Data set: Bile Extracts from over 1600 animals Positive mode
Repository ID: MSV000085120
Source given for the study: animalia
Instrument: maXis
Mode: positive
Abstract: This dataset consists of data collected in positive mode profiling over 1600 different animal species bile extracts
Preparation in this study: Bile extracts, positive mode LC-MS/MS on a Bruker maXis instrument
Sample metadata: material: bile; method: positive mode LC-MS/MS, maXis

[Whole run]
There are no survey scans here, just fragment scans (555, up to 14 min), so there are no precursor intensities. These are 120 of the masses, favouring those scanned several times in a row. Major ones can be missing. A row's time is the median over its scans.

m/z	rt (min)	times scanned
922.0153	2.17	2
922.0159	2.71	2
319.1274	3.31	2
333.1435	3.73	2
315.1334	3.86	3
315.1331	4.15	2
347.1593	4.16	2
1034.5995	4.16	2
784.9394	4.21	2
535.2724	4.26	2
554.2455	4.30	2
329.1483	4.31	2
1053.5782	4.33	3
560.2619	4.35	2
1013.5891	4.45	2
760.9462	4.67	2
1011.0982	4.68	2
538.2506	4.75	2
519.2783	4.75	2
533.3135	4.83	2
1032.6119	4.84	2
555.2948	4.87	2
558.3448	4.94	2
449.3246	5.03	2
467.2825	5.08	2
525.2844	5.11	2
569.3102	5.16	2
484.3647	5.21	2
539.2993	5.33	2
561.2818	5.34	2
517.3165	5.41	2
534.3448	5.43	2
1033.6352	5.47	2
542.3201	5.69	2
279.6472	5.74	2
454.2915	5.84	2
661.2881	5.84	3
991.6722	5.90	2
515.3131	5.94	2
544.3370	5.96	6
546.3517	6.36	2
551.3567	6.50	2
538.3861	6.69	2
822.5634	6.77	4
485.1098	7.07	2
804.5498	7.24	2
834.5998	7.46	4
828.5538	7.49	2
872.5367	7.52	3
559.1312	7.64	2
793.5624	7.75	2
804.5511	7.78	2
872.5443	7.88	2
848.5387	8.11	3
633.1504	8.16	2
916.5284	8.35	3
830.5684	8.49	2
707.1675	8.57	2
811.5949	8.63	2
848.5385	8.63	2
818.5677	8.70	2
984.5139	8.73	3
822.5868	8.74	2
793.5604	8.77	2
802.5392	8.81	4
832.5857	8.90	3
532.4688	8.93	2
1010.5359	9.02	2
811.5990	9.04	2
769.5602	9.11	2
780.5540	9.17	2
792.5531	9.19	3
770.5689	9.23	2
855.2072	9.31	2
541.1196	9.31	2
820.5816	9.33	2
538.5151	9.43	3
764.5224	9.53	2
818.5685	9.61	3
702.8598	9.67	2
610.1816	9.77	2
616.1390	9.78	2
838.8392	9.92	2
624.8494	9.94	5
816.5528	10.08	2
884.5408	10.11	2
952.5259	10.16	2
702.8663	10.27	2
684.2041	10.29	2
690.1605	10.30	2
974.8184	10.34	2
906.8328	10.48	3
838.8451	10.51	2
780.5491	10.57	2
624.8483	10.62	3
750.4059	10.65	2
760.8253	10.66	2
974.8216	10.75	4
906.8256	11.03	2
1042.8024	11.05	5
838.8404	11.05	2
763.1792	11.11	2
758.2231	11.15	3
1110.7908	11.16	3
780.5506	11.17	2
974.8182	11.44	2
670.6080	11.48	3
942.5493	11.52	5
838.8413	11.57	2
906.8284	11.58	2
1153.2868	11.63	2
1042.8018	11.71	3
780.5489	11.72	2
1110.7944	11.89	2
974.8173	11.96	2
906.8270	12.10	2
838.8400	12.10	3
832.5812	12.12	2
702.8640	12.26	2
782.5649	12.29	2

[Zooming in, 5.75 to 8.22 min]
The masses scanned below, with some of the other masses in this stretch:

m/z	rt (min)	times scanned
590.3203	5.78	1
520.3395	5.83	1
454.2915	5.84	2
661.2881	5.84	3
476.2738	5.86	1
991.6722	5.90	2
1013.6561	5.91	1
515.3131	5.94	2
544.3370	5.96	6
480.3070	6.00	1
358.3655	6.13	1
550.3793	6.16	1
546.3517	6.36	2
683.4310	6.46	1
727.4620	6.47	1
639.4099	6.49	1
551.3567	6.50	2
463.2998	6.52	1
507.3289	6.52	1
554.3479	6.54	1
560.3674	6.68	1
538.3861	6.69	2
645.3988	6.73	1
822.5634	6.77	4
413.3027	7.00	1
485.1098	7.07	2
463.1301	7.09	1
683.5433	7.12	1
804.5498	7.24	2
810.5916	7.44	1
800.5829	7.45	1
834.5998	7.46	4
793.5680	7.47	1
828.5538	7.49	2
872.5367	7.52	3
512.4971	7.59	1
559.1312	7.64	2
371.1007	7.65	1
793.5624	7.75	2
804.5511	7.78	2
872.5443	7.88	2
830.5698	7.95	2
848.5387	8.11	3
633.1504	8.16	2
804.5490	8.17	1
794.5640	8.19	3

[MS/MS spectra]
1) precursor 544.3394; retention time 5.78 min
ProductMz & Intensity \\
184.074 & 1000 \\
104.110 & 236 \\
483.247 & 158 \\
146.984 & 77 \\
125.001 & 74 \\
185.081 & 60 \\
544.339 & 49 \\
Probably LPC 20:4, C28H50NO7P, as [M+H]+. Confidence 0.88.
Peak assignments: 146.984 C4H4O4P+ | 544.339 C28H51NO7P+ (precursor)

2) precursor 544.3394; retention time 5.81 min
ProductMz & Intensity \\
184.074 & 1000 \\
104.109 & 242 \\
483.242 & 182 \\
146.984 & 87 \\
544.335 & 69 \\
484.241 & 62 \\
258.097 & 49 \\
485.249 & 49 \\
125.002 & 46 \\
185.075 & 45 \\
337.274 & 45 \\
Probably LPC 20:4, C28H50NO7P, as [M+H]+. Confidence 0.71.
Peak assignments: 146.984 C4H4O4P+ | 337.274 C21H37O3+ | 544.335 C28H51NO7P+ (precursor)

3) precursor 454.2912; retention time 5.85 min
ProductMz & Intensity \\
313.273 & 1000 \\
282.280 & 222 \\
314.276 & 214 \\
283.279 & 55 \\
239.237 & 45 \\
Fragments are those of a lysophosphatidylethanolamine. Mass fits LPE 16:0, C21H44NO7P, as [M+H]+.
Peak assignments: 239.237 C16H31O+ | 282.280 C18H36NO+ | 313.273 C19H37O3+

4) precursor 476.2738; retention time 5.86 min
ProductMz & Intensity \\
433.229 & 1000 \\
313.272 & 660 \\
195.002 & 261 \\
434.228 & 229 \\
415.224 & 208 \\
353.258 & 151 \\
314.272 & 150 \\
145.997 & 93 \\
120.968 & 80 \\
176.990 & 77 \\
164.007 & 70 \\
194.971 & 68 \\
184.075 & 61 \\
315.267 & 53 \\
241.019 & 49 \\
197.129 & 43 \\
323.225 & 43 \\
Comes out with scan 3, and together they fit one molecule, C21H44NO7P, as [M+H]+ there and [M+Na]+ here. C21H44NO7P, seen as [M+Na]+: LPE 16:0. Compound class: lysophosphatidylethanolamine.
Peak assignments: 120.968 C2H2O4P+ | 145.997 C2H6NNaO3P+ | 164.007 C2H8NNaO4P+ | 195.002 C3H9NaO6P+ | 313.272 C19H37O3+ | 415.224 C19H37NaO6P+ | 433.229 C19H39NaO7P+

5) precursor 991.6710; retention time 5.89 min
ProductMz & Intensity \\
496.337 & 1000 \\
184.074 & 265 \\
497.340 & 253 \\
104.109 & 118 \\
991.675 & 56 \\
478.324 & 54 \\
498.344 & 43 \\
The ion is C48H101N2O14P2+. Confidence 0.98. Likely class: Glycerophospholipids.

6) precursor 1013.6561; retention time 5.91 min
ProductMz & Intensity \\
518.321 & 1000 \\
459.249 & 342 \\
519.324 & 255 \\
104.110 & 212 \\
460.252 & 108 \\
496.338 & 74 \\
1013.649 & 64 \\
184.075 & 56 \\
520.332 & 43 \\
The ion is C48H100N2NaO14P2+. Confidence 0.99. Likely class: Glycerophospholipids.
Peak assignments: 184.075 C12H10NO+ | 1013.649 C48H100N2NaO14P2+ (precursor)

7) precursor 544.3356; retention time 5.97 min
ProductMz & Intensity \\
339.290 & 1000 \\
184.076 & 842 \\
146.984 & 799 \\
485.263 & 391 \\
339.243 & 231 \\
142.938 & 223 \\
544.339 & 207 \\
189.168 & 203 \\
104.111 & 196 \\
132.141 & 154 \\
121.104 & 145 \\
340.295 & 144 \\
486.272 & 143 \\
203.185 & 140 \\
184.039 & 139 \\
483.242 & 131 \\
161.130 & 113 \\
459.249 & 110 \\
Tentatively the lipid LPC 20:4 (C28H50NO7P, [M+H]+). Confidence 0.59.
Peak assignments: 146.984 C4H4O4P+ | 184.039 C11H6NO2+ | 184.076 C12H10NO+ | 339.290 C21H39O3+ | 459.249 C23H40O7P+ | 485.263 C25H42O7P+ | 544.339 C28H51NO7P+ (precursor)

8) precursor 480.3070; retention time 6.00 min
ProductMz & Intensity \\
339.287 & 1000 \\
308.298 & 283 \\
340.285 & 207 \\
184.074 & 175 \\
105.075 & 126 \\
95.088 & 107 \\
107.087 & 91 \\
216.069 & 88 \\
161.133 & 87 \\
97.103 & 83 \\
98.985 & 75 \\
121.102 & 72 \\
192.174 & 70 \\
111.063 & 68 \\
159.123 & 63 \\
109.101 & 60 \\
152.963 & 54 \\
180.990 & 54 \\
The ion is C23H47NO7P+. Confidence 0.99. Likely class: Glycerophospholipids.
Peak assignments: 98.985 H4O4P+ | 109.101 C8H13+ | 121.102 C9H13+ | 161.133 C12H17+ | 180.990 C4H6O6P+ | 192.174 C13H22N+ | 339.287 C21H39O3+ | 340.285 C20H38NO3+

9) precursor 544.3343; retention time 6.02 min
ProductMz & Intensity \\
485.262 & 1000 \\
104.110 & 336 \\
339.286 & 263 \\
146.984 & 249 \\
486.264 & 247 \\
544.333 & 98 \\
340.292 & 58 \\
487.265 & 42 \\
Likely formula C26H52NO7P ([M+Na]+, ion C26H52NNaO7P+). Confidence 0.98. Likely class: Glycerophospholipids.
Peak assignments: 146.984 C4H4O4P+ | 485.262 C23H43NaO7P+ | 544.333 C26H52NNaO7P+ (precursor)

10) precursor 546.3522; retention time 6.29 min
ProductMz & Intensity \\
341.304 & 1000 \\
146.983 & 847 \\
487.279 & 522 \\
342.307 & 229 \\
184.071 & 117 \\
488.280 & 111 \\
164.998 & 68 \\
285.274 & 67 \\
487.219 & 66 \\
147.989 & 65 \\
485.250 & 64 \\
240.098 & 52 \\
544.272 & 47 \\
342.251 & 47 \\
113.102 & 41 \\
Probably LPC 18:0, C26H54NO7P, as [M+Na]+. Confidence 0.75.
Peak assignments: 146.983 C4H4O4P+ | 341.304 C21H41O3+ | 487.279 C23H45NaO7P+

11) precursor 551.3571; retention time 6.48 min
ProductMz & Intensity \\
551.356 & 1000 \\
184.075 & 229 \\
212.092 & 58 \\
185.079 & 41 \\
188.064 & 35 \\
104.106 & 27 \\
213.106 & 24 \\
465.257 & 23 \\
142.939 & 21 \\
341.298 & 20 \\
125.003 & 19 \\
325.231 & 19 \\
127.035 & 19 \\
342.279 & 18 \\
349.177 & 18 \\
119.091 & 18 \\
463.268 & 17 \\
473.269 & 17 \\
By mass alone: 104.106 C5H14NO+.

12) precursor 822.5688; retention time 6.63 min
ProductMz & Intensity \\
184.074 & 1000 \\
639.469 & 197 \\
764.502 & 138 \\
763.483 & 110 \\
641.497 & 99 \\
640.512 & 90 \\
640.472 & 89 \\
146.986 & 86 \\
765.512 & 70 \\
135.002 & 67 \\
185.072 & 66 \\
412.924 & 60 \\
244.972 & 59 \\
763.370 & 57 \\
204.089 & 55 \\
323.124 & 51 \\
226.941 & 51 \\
Likely formula C46H80NO9P ([M+H]+, ion C46H81NO9P+). A better scan would help confirm this. Confidence 0.72.
Peak assignments: 323.124 C13H24O7P+ | 763.483 C43H72O9P+ | 765.512 C43H74O9P+

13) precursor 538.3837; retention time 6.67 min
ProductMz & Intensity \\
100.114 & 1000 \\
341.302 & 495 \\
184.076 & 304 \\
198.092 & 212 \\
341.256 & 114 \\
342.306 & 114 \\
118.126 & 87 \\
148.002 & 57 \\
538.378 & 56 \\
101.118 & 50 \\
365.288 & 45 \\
Likely formula C27H56NO7P ([M+H]+, ion C27H57NO7P+). Confidence 0.93. Likely class: Glycerophospholipids.
Peak assignments: 184.076 C12H10NO+ | 198.092 C13H12NO+ | 341.302 C21H41O3+

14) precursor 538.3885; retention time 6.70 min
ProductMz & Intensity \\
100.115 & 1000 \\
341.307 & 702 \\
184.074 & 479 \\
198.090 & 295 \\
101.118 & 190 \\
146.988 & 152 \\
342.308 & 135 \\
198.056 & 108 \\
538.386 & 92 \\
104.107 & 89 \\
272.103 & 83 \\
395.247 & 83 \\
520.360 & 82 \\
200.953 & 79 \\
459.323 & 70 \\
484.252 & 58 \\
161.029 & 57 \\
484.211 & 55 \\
Lipid: LPC 19:0 (C27H56NO7P, [M+H]+). Branching and the place of the chain on the backbone are not determined.
Peak assignments: 104.107 C5H14NO+ | 272.103 C12H19NO4P+ | 341.307 C21H41O3+ | 459.323 C25H48O5P+ | 538.386 C27H57NO7P+ (precursor)

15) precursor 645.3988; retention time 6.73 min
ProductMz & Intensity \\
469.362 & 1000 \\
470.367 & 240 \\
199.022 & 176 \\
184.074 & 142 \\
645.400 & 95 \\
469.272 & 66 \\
Likely formula C35H58O9 ([M+Na]+, ion C35H58NaO9+). Confidence 0.93.
Peak assignments: 469.272 C23H42NaO8+ | 469.362 C29H50NaO3+ | 645.400 C35H58NaO9+ (precursor)

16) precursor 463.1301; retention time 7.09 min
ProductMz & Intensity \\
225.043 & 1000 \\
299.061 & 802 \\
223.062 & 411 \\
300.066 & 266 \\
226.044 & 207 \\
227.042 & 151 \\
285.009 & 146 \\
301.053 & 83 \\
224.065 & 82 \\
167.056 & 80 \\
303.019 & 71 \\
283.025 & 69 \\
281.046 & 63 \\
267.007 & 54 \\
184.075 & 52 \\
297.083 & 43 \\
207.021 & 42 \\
Reads as siloxane background ion. Confidence 0.92.

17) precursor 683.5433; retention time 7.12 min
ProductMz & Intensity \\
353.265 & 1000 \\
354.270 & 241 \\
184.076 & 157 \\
The ion is C38H76NaO8+. Confidence 0.95.

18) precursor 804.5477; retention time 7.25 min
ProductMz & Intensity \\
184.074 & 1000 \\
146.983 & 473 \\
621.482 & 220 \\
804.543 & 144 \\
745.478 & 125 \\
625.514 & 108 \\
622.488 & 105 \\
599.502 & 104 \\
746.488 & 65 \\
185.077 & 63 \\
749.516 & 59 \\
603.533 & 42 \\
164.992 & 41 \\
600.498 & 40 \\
The ion is C44H80NNaO8P+. Confidence 0.98. Likely class: Glycerophospholipids.
Peak assignments: 146.983 C4H4O4P+ | 164.992 C2H7NaO5P+ | 745.478 C41H71NaO8P+ | 749.516 C43H74O8P+ | 804.543 C44H80NNaO8P+ (precursor)

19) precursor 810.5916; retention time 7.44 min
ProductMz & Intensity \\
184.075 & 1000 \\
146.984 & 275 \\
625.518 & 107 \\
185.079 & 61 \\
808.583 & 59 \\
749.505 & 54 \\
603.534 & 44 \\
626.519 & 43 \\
Likely formula C46H84NO8P ([M+H]+, ion C46H85NO8P+). Confidence 0.97. Likely class: Glycerophospholipids.
Peak assignments: 146.984 C4H4O4P+ | 603.534 C39H71O4+

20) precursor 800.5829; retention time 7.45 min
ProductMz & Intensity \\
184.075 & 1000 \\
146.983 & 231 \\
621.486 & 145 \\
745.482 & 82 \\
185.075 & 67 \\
Likely formula C44H82NO9P ([M+H]+, ion C44H83NO9P+). Confidence 0.92.
Peak assignments: 146.983 C4H4O4P+ | 184.075 C12H10NO+

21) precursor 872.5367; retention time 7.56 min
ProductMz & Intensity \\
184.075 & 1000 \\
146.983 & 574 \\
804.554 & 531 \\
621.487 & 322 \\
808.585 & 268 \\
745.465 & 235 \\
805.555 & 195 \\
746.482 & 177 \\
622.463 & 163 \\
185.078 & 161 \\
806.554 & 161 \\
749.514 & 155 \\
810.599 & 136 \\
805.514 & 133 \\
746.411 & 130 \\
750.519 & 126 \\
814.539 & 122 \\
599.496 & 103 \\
Tentative composition C47H80NNaO10P+. Another ion of the same compound would help confirm this. Confidence 0.65.
Peak assignments: 146.983 C4H4O4P+ | 184.075 C12H10NO+

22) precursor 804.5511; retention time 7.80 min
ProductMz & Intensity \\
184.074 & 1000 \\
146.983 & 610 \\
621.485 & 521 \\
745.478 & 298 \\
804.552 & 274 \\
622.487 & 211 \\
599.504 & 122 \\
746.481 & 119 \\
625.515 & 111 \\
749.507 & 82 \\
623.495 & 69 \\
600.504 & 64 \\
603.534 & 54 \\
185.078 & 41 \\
The ion is C44H80NNaO8P+. Confidence 0.98. Likely class: Glycerophospholipids.
Peak assignments: 146.983 C4H4O4P+ | 600.504 C33H72NNaO4P+ | 745.478 C41H71NaO8P+ | 804.552 C44H80NNaO8P+ (precursor)

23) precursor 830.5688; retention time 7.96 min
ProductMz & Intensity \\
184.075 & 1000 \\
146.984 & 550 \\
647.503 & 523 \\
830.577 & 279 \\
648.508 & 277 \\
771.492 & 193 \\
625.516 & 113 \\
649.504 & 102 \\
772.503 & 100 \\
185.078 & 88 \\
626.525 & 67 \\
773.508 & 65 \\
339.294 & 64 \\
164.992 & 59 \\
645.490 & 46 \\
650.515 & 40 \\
The ion is C46H82NNaO8P+. Confidence 0.94. Likely class: Glycerophospholipids.
Peak assignments: 146.984 C4H4O4P+ | 164.992 C2H7NaO5P+ | 184.075 C12H10NO+ | 771.492 C43H73NaO8P+ | 773.508 C43H75NaO8P+

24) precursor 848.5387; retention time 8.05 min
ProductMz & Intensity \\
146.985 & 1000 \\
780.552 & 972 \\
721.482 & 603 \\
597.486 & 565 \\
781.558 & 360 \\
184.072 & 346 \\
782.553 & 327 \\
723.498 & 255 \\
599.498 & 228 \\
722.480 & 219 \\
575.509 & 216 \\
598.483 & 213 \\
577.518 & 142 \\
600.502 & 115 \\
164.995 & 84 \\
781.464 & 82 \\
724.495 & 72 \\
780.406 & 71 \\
Tentative composition C45H80NNaO10P+. Another ion of the same compound would help confirm this. Confidence 0.52.
Peak assignments: 146.985 C4H4O4P+

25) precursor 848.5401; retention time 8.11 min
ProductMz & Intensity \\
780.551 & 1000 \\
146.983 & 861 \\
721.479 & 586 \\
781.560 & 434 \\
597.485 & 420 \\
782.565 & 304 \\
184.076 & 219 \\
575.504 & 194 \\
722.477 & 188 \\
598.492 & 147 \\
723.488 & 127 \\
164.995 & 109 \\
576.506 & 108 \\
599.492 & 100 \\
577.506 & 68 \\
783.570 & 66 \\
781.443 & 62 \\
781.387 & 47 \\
Tentative composition C45H80NNaO10P+. Another ion of the same compound would help confirm this. Confidence 0.76.
Peak assignments: 184.076 C12H10NO+

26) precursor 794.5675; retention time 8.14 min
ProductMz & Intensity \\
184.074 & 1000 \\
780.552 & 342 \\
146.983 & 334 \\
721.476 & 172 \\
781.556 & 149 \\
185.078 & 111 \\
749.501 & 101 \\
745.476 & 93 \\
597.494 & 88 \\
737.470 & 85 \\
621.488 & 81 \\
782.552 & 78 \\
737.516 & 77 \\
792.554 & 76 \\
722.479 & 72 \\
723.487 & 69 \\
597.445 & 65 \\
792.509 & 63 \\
Tentative composition C45H81NO8P+. Confidence 0.70.
Peak assignments: 146.983 C4H4O4P+ | 597.445 C31H66O8P+ | 621.488 C34H70O7P+ | 721.476 C41H70O8P+ | 737.516 C42H74O8P+ | 780.552 C44H79NO8P+

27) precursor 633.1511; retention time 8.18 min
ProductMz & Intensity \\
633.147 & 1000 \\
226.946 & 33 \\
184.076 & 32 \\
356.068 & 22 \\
Reads as siloxane background ion. A better scan would help confirm this. Confidence 0.93.

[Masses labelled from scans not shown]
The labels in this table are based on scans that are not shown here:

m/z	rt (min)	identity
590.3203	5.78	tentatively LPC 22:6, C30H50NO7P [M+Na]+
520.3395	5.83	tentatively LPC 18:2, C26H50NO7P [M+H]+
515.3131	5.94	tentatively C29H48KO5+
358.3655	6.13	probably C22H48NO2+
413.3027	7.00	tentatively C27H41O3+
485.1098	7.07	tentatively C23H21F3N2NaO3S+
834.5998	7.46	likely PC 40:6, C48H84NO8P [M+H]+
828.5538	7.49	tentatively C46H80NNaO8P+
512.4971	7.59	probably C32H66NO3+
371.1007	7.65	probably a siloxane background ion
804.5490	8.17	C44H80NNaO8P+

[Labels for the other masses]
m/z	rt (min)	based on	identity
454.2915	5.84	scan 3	LPE 16:0, C21H44NO7P [M+H]+
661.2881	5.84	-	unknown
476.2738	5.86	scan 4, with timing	probably [M+Na]+ of the molecule that gives 454.2915 (LPE 16:0)
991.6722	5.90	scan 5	C48H101N2O14P2+
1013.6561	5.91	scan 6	C48H100N2NaO14P2+
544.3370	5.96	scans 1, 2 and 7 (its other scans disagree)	likely LPC 20:4, C28H50NO7P [M+H]+
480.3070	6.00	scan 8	C23H47NO7P+
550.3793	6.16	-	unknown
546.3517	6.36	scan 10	likely LPC 18:0, C26H54NO7P [M+Na]+
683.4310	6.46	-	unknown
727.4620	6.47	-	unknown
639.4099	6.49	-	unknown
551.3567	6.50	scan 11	unknown
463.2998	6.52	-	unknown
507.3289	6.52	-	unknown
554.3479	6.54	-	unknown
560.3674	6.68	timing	probably [M+Na]+ of the molecule that gives 538.3861 (LPC 19:0)
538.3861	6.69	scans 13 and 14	LPC 19:0, C27H56NO7P [M+H]+
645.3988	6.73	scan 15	probably C35H58O9 [M+Na]+
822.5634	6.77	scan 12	probably C46H80NO9P [M+H]+
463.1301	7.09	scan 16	probably a siloxane background ion
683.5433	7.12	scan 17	C38H76NaO8+
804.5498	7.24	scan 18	C44H80NNaO8P+
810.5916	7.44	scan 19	probably C46H84NO8P [M+H]+
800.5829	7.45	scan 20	probably C44H82NO9P [M+H]+
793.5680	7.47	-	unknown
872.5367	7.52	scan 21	tentatively C47H80NNaO10P+
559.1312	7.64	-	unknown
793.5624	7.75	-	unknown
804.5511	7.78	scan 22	C44H80NNaO8P+
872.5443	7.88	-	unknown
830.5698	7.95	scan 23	C46H82NNaO8P+
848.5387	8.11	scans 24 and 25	tentatively C45H80NNaO10P+
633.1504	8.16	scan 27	probably a siloxane background ion
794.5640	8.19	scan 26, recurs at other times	tentatively C45H81NO8P+ (perhaps background, or a peak's tail)

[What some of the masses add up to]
- At 5.84 min, 2 masses probably come from one molecule, LPE 16:0 (C21H44NO7P): 454.2915 [M+H]+ and 476.2738 [M+Na]+.
- At 6.69 min, 2 masses probably come from one molecule, LPC 19:0 (C27H56NO7P): 538.3861 [M+H]+ and 560.3674 [M+Na]+.